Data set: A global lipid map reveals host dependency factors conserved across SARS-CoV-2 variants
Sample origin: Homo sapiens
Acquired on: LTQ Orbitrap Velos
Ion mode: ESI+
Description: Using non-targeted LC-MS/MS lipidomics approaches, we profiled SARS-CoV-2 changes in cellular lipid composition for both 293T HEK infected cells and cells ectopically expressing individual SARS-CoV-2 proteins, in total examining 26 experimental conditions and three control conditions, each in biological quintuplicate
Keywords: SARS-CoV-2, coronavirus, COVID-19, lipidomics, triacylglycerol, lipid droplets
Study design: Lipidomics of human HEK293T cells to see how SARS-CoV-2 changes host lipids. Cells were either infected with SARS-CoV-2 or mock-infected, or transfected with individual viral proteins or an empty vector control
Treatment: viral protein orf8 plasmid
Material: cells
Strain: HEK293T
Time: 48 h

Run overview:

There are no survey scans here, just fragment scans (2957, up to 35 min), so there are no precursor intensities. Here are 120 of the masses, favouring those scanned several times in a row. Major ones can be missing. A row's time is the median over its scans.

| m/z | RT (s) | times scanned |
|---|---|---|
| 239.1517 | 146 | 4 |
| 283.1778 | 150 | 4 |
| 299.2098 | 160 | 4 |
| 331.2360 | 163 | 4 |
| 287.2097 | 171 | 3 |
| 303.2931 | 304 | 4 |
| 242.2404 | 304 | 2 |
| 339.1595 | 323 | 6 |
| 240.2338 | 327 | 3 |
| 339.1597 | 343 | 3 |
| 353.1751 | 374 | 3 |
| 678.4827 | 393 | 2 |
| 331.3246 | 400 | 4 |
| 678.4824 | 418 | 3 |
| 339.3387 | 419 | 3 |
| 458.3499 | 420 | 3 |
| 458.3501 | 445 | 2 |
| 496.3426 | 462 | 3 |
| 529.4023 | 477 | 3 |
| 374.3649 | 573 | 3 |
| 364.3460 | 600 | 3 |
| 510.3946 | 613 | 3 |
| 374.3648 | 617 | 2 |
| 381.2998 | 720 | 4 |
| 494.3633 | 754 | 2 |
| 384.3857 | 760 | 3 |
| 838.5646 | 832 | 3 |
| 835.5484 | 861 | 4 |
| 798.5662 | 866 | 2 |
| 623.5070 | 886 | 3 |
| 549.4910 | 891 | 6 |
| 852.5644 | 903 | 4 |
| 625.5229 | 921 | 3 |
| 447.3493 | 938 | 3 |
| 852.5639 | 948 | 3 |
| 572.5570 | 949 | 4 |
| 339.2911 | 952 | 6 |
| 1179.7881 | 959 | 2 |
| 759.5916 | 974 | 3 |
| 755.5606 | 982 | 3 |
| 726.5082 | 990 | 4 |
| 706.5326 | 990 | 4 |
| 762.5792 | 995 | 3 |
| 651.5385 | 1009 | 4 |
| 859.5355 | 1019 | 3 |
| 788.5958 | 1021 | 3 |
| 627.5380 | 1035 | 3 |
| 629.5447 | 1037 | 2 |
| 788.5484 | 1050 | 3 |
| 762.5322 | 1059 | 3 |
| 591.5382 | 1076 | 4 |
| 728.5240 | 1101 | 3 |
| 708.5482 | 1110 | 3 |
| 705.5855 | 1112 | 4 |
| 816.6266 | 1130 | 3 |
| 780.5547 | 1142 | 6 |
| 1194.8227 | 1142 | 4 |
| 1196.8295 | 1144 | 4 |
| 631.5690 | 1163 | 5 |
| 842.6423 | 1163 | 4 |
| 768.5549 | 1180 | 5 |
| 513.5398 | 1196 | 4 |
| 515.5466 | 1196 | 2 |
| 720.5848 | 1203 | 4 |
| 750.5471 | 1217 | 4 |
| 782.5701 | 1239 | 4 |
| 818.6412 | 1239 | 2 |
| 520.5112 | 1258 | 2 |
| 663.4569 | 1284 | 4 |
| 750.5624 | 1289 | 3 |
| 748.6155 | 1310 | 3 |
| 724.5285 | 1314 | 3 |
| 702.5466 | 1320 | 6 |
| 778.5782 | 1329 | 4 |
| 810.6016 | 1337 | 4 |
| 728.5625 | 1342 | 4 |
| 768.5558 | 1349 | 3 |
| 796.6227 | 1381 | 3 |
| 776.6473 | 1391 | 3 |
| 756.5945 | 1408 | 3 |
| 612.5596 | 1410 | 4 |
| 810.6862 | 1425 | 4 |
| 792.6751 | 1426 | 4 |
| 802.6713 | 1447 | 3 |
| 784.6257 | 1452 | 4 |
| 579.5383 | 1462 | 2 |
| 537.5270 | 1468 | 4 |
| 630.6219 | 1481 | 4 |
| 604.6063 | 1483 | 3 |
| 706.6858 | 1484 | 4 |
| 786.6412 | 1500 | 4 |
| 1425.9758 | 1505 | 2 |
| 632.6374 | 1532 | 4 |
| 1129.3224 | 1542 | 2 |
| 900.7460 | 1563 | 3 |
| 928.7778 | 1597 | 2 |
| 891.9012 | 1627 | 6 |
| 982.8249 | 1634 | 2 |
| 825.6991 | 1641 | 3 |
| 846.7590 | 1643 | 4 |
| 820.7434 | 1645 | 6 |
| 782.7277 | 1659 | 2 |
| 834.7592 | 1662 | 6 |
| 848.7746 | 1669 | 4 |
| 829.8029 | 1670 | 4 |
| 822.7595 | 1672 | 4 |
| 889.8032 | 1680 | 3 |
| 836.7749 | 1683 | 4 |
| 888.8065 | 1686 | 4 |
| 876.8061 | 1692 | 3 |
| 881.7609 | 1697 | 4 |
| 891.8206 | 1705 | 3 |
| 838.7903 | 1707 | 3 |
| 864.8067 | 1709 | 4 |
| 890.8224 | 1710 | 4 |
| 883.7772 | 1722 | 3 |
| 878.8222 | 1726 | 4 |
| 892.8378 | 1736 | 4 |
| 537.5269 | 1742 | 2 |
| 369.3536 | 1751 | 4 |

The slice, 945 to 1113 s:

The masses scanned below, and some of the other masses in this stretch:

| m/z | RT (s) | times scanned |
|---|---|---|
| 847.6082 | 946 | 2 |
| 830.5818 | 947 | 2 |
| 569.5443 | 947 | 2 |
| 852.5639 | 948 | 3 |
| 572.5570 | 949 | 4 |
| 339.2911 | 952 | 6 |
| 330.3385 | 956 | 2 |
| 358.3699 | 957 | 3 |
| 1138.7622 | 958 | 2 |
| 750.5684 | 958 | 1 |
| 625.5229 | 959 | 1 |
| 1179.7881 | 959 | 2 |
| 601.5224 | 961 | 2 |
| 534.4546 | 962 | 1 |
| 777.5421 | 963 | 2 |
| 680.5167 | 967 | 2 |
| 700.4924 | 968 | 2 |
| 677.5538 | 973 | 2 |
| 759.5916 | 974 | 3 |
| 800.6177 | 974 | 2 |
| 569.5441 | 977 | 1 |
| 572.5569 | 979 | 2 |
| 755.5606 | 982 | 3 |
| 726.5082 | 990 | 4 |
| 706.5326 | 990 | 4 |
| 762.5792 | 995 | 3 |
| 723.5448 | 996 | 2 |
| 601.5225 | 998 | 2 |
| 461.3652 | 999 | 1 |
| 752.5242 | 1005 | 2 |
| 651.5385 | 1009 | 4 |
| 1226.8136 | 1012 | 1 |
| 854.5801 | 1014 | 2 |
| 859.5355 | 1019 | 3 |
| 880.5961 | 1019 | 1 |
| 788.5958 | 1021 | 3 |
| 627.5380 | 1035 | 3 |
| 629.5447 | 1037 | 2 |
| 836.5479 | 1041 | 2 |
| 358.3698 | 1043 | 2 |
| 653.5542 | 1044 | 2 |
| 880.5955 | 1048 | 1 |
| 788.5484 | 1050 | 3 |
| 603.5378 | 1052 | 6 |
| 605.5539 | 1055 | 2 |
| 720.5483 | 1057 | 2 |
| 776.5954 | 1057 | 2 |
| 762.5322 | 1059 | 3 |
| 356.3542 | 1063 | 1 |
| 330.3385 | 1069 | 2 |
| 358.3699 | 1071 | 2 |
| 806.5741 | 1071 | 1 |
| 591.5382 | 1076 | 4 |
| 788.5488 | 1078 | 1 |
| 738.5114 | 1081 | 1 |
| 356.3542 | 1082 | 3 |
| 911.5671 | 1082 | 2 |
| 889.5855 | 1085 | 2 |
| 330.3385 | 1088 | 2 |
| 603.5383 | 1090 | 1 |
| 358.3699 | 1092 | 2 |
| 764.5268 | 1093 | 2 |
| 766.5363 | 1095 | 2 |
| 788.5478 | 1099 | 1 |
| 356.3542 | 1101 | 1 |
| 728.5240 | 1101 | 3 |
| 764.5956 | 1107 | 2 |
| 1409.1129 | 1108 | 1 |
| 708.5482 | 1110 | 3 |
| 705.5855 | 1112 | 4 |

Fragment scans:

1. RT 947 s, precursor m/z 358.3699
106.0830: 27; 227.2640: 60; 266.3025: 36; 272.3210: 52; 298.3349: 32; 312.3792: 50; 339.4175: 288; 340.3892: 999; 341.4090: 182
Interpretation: Best ion formula, uncertain: C22H48NO2+. Some main peaks are unassigned, so the spectrum may be mixed.

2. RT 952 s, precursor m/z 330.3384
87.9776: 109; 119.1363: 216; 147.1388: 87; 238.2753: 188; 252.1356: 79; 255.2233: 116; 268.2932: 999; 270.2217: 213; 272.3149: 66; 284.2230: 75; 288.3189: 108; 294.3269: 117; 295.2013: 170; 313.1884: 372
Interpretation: Composition C20H44NO2+; not identified further. Some main peaks are unassigned, so the spectrum may be mixed.

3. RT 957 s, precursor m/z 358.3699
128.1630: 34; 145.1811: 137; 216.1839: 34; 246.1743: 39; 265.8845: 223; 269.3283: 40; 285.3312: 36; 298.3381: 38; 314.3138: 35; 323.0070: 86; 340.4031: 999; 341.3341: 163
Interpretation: Best ion formula, uncertain: C22H48NO2+.

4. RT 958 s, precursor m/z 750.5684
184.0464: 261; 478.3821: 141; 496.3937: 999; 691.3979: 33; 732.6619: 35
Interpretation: Best ion formula, uncertain: C40H81NO9P+. A better scan would help confirm this.

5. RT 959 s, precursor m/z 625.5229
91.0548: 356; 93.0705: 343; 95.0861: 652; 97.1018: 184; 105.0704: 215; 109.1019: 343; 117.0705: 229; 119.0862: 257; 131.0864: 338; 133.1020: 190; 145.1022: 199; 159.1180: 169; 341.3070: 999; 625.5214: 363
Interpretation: Best ion formula, uncertain: C41H69O4+.
Annotated peaks: m/z 625.5214 C41H69O4+ precursor; m/z 341.3070 C21H41O3+; m/z 159.1180 C12H15+; m/z 145.1022 C11H13+; m/z 133.1020 C10H13+; m/z 131.0864 C10H11+; m/z 119.0862 C9H11+; m/z 117.0705 C9H9+; m/z 109.1019 C8H13+; m/z 105.0704 C8H9+; m/z 97.1018 C7H13+; m/z 95.0861 C7H11+; m/z 93.0705 C7H9+; m/z 91.0548 C7H7+

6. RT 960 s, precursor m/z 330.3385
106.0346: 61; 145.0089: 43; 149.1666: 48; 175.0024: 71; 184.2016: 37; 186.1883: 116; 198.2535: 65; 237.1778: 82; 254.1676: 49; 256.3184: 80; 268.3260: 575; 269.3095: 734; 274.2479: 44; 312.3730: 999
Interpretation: Ion C20H44NO2+, likely [M+H]+ of C20H43NO2; structure open. Some main peaks are unassigned, so the spectrum may be mixed.

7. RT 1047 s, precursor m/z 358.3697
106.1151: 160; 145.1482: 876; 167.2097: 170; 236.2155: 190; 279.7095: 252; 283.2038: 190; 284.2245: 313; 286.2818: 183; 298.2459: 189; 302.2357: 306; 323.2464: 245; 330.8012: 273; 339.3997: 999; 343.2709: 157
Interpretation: Best ion formula, uncertain: C22H48NO2+. Some main peaks are unassigned, so the spectrum may be mixed.

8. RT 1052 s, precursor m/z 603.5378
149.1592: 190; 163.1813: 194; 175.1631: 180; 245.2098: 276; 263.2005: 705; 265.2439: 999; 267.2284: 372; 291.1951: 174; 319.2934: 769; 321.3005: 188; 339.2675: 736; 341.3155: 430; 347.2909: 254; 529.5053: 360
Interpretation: Best ion formula, uncertain: C39H71O4+. Some main peaks are unassigned, so the spectrum may be mixed.

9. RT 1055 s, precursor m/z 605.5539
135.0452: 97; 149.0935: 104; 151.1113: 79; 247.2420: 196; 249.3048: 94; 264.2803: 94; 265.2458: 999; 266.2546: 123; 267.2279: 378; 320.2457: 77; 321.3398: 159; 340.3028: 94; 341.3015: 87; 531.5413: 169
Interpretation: Best ion formula, uncertain: C39H73O4+. Some main peaks are unassigned, so the spectrum may be mixed.

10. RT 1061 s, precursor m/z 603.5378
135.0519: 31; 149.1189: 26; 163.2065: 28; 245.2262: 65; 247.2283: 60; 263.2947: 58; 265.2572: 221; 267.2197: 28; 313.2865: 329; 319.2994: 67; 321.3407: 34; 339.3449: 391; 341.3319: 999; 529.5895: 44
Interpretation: Best ion formula, uncertain: C39H71O4+. A better scan would help confirm this. Some main peaks are unassigned, so the spectrum may be mixed.

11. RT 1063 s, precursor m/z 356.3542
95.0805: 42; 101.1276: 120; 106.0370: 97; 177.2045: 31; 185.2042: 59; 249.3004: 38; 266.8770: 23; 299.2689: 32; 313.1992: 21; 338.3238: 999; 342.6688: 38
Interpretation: Composition C22H46NO2+; not identified further. Some main peaks are unassigned, so the spectrum may be mixed.

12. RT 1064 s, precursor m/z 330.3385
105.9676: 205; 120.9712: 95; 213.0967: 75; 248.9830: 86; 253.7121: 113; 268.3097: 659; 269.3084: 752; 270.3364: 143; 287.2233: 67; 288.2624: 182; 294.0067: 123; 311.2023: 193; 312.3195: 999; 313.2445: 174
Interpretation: Best ion formula, uncertain: C20H44NO2+. Some main peaks are unassigned, so the spectrum may be mixed.

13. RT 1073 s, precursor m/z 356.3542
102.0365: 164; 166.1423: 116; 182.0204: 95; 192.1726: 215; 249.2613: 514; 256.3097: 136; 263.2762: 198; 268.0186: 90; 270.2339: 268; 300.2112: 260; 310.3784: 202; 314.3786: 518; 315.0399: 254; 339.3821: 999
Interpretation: Composition C22H46NO2+; not identified further. Some main peaks are unassigned, so the spectrum may be mixed.

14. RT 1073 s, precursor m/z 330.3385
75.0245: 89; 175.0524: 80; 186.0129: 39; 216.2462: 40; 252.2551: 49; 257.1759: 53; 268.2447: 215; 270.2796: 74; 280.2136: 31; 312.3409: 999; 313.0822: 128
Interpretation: Best ion formula, uncertain: C20H44NO2+. Some main peaks are unassigned, so the spectrum may be mixed.

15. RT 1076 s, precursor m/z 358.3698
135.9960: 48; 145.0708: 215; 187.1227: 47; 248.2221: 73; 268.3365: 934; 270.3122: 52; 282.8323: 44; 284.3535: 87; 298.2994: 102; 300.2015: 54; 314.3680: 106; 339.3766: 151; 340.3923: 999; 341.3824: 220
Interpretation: Best ion formula, uncertain: C22H48NO2+. A better scan would help confirm this. Some main peaks are unassigned, so the spectrum may be mixed.

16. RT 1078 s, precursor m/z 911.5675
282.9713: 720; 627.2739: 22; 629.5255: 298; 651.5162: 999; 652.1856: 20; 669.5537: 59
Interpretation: A weak lead: PI 38:3, C47H85O13P, [M+Na]+. A better scan would help confirm this. Confidence 0.66.

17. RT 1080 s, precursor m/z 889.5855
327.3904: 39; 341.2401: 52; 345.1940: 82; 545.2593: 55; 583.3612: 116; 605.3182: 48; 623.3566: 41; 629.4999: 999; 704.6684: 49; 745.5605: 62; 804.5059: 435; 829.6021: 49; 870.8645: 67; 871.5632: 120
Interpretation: Comes out with scan 16, and the two masses fit one molecule, C47H85O13P, as [M+Na]+ there and [M+H]+ here. So this ion is probably C47H86O13P+.

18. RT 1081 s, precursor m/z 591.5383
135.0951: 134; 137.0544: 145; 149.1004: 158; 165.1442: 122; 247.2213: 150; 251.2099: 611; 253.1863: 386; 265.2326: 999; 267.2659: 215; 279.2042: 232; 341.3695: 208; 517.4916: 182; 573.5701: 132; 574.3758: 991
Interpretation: Best ion formula, uncertain: C38H71O4+. A better scan would help confirm this. Some main peaks are unassigned, so the spectrum may be mixed.

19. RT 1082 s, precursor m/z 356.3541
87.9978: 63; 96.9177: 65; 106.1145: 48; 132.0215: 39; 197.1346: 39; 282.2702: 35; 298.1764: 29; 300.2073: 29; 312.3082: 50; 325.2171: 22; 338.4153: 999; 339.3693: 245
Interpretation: Composition C22H46NO2+; not identified further. A better scan would help confirm this. Some main peaks are unassigned, so the spectrum may be mixed.

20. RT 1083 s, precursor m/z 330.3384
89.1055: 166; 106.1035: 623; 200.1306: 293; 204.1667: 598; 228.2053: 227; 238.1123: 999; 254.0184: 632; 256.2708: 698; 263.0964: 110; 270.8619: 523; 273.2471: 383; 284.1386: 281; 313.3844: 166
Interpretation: Best ion formula, uncertain: C20H44NO2+. Some main peaks are unassigned, so the spectrum may be mixed.

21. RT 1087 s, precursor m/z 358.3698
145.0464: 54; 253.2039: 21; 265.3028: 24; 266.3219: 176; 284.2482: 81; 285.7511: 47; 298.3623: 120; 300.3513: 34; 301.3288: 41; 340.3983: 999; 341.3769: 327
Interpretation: Best ion formula, uncertain: C22H48NO2+. Some main peaks are unassigned, so the spectrum may be mixed.

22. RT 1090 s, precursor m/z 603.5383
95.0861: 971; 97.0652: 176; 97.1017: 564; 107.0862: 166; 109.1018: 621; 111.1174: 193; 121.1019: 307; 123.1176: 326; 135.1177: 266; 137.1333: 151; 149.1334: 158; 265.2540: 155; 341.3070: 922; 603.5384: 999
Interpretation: Ion C39H71O4+, likely [M+H-H2O]+ of C39H72O5; structure open. Confidence 0.89. Likely class: Glycerolipids.
Annotated peaks: m/z 603.5384 C39H71O4+ precursor; m/z 341.3070 C21H41O3+; m/z 265.2540 C18H33O+; m/z 149.1334 C11H17+; m/z 137.1333 C10H17+; m/z 135.1177 C10H15+; m/z 123.1176 C9H15+; m/z 121.1019 C9H13+; m/z 111.1174 C8H15+; m/z 109.1018 C8H13+; m/z 107.0862 C8H11+; m/z 97.1017 C7H13+; m/z 97.0652 C6H9O+; m/z 95.0861 C7H11+

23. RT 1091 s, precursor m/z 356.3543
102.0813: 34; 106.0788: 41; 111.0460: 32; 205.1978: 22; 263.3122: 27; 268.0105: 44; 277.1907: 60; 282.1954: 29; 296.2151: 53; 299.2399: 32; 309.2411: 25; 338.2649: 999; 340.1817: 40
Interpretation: Best ion formula, uncertain: C22H46NO2+. Some main peaks are unassigned, so the spectrum may be mixed.

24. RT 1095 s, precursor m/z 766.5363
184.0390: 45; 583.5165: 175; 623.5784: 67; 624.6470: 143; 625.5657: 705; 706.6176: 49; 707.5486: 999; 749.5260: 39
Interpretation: Composition C41H78NNaO8P+; not identified further. A better scan would help confirm this.

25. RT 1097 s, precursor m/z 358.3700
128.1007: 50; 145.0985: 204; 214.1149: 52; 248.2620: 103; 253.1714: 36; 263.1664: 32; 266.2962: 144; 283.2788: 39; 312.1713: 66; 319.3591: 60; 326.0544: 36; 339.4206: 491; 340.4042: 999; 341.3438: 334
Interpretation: Composition C22H48NO2+; not identified further.

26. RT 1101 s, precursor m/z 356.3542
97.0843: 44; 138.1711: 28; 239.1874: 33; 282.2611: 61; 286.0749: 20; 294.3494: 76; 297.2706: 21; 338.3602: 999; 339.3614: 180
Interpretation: Best ion formula, uncertain: C22H46NO2+. Some main peaks are unassigned, so the spectrum may be mixed.

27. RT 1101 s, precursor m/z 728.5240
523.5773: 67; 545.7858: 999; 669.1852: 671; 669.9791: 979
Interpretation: Composition C38H76NNaO8P+; not identified further. A better scan would help confirm this. Some main peaks are unassigned, so the spectrum may be mixed.

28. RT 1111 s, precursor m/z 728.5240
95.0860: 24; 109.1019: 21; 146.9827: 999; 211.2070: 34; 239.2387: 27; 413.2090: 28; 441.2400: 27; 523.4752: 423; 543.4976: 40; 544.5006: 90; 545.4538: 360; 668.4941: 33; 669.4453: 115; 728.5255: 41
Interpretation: Ion C38H76NNaO8P+, likely [M+Na]+ of C38H76NO8P; structure open. Confidence 0.90. Likely class: Glycerophospholipids.
Annotated peaks: m/z 728.5255 C38H76NNaO8P+ precursor; m/z 523.4752 C33H63O4+; m/z 146.9827 C2H5NaO4P+

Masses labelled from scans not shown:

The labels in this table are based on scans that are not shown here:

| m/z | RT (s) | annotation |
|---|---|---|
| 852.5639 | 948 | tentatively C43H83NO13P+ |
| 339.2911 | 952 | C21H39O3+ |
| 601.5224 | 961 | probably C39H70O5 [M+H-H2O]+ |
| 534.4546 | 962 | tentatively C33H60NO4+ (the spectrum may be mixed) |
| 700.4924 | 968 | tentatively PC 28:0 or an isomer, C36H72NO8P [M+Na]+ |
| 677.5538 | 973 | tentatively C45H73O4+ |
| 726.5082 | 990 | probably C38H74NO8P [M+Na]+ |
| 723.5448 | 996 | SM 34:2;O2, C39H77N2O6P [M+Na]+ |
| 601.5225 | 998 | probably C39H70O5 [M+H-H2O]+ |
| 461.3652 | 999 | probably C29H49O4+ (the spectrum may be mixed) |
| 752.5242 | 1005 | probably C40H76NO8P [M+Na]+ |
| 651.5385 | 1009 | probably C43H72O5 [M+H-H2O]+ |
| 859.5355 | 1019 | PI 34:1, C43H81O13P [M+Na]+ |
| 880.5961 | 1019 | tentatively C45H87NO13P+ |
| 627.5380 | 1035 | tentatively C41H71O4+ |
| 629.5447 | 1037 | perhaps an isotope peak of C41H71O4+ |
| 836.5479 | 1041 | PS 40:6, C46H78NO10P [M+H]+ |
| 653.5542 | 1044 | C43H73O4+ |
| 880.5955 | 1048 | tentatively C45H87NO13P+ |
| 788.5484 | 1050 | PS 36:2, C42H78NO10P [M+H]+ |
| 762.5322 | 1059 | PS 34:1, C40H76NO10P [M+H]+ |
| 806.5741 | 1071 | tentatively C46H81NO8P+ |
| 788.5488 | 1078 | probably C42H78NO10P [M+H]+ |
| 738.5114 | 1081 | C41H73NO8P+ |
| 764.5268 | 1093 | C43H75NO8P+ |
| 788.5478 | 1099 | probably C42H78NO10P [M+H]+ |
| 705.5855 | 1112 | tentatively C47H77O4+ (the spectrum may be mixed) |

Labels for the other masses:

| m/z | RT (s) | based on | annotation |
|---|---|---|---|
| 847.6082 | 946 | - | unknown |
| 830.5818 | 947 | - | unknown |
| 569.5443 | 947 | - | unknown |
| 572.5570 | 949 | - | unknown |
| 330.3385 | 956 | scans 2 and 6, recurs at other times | probably C20H43NO2 [M+H]+ (the spectrum may be mixed) (perhaps background, or a peak's tail) |
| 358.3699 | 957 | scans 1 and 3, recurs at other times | tentatively C22H48NO2+ (the spectrum may be mixed) (perhaps background, or a peak's tail) |
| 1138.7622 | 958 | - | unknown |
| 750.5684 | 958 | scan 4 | tentatively C40H81NO9P+ |
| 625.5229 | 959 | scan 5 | tentatively C41H69O4+ |
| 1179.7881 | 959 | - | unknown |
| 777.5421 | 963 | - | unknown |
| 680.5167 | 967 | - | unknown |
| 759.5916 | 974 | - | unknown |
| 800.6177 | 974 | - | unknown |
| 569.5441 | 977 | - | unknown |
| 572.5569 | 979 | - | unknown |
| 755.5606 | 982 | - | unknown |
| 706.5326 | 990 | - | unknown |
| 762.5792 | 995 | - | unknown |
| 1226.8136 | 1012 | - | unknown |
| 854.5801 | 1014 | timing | probably [M+NH4]+ of the molecule that gives 859.5355 (PI 34:1) |
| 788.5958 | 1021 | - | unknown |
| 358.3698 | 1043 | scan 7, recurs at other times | tentatively C22H48NO2+ (the spectrum may be mixed) (perhaps background, or a peak's tail) |
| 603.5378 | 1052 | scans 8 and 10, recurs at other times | tentatively C39H71O4+ (the spectrum may be mixed) (perhaps background, or a peak's tail) |
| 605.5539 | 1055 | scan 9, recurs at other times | tentatively C39H73O4+ (the spectrum may be mixed) (perhaps background, or a peak's tail) |
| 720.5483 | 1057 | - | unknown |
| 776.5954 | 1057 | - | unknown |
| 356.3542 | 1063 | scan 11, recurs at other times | probably C22H46NO2+ (the spectrum may be mixed) (perhaps background, or a peak's tail) |
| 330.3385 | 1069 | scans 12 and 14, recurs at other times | tentatively C20H44NO2+ (the spectrum may be mixed) (perhaps background, or a peak's tail) |
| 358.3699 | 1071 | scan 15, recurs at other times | tentatively C22H48NO2+ (the spectrum may be mixed) (perhaps background, or a peak's tail) |
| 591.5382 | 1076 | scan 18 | tentatively C38H71O4+ (the spectrum may be mixed) |
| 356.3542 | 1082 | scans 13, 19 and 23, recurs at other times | probably C22H46NO2+ (the spectrum may be mixed) (perhaps background, or a peak's tail) |
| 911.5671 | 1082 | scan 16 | tentatively PI 38:3, C47H85O13P [M+Na]+ |
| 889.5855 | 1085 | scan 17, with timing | probably [M+H]+ of the molecule that gives 911.5671 (tentatively PI 38:3) |
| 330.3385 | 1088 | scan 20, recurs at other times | tentatively C20H44NO2+ (the spectrum may be mixed) (perhaps background, or a peak's tail) |
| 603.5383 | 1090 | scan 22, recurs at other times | probably C39H72O5 [M+H-H2O]+ (perhaps background, or a peak's tail) |
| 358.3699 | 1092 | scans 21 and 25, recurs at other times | tentatively C22H48NO2+ (the spectrum may be mixed) (perhaps background, or a peak's tail) |
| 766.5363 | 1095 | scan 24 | probably C41H78NNaO8P+ |
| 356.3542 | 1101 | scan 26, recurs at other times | tentatively C22H46NO2+ (the spectrum may be mixed) (perhaps background, or a peak's tail) |
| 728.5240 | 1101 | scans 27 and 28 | probably C38H76NO8P [M+Na]+ |
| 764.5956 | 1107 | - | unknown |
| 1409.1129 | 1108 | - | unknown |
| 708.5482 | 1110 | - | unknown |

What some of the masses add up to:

- At 1019 s, 2 masses probably come from one molecule, PI 34:1 (C43H81O13P): 859.5355 [M+Na]+ and 854.5801 [M+NH4]+.
- At 1082 s, 2 masses probably come from one molecule, tentatively PI 38:3 (C47H85O13P): 911.5671 [M+Na]+ and 889.5855 [M+H]+.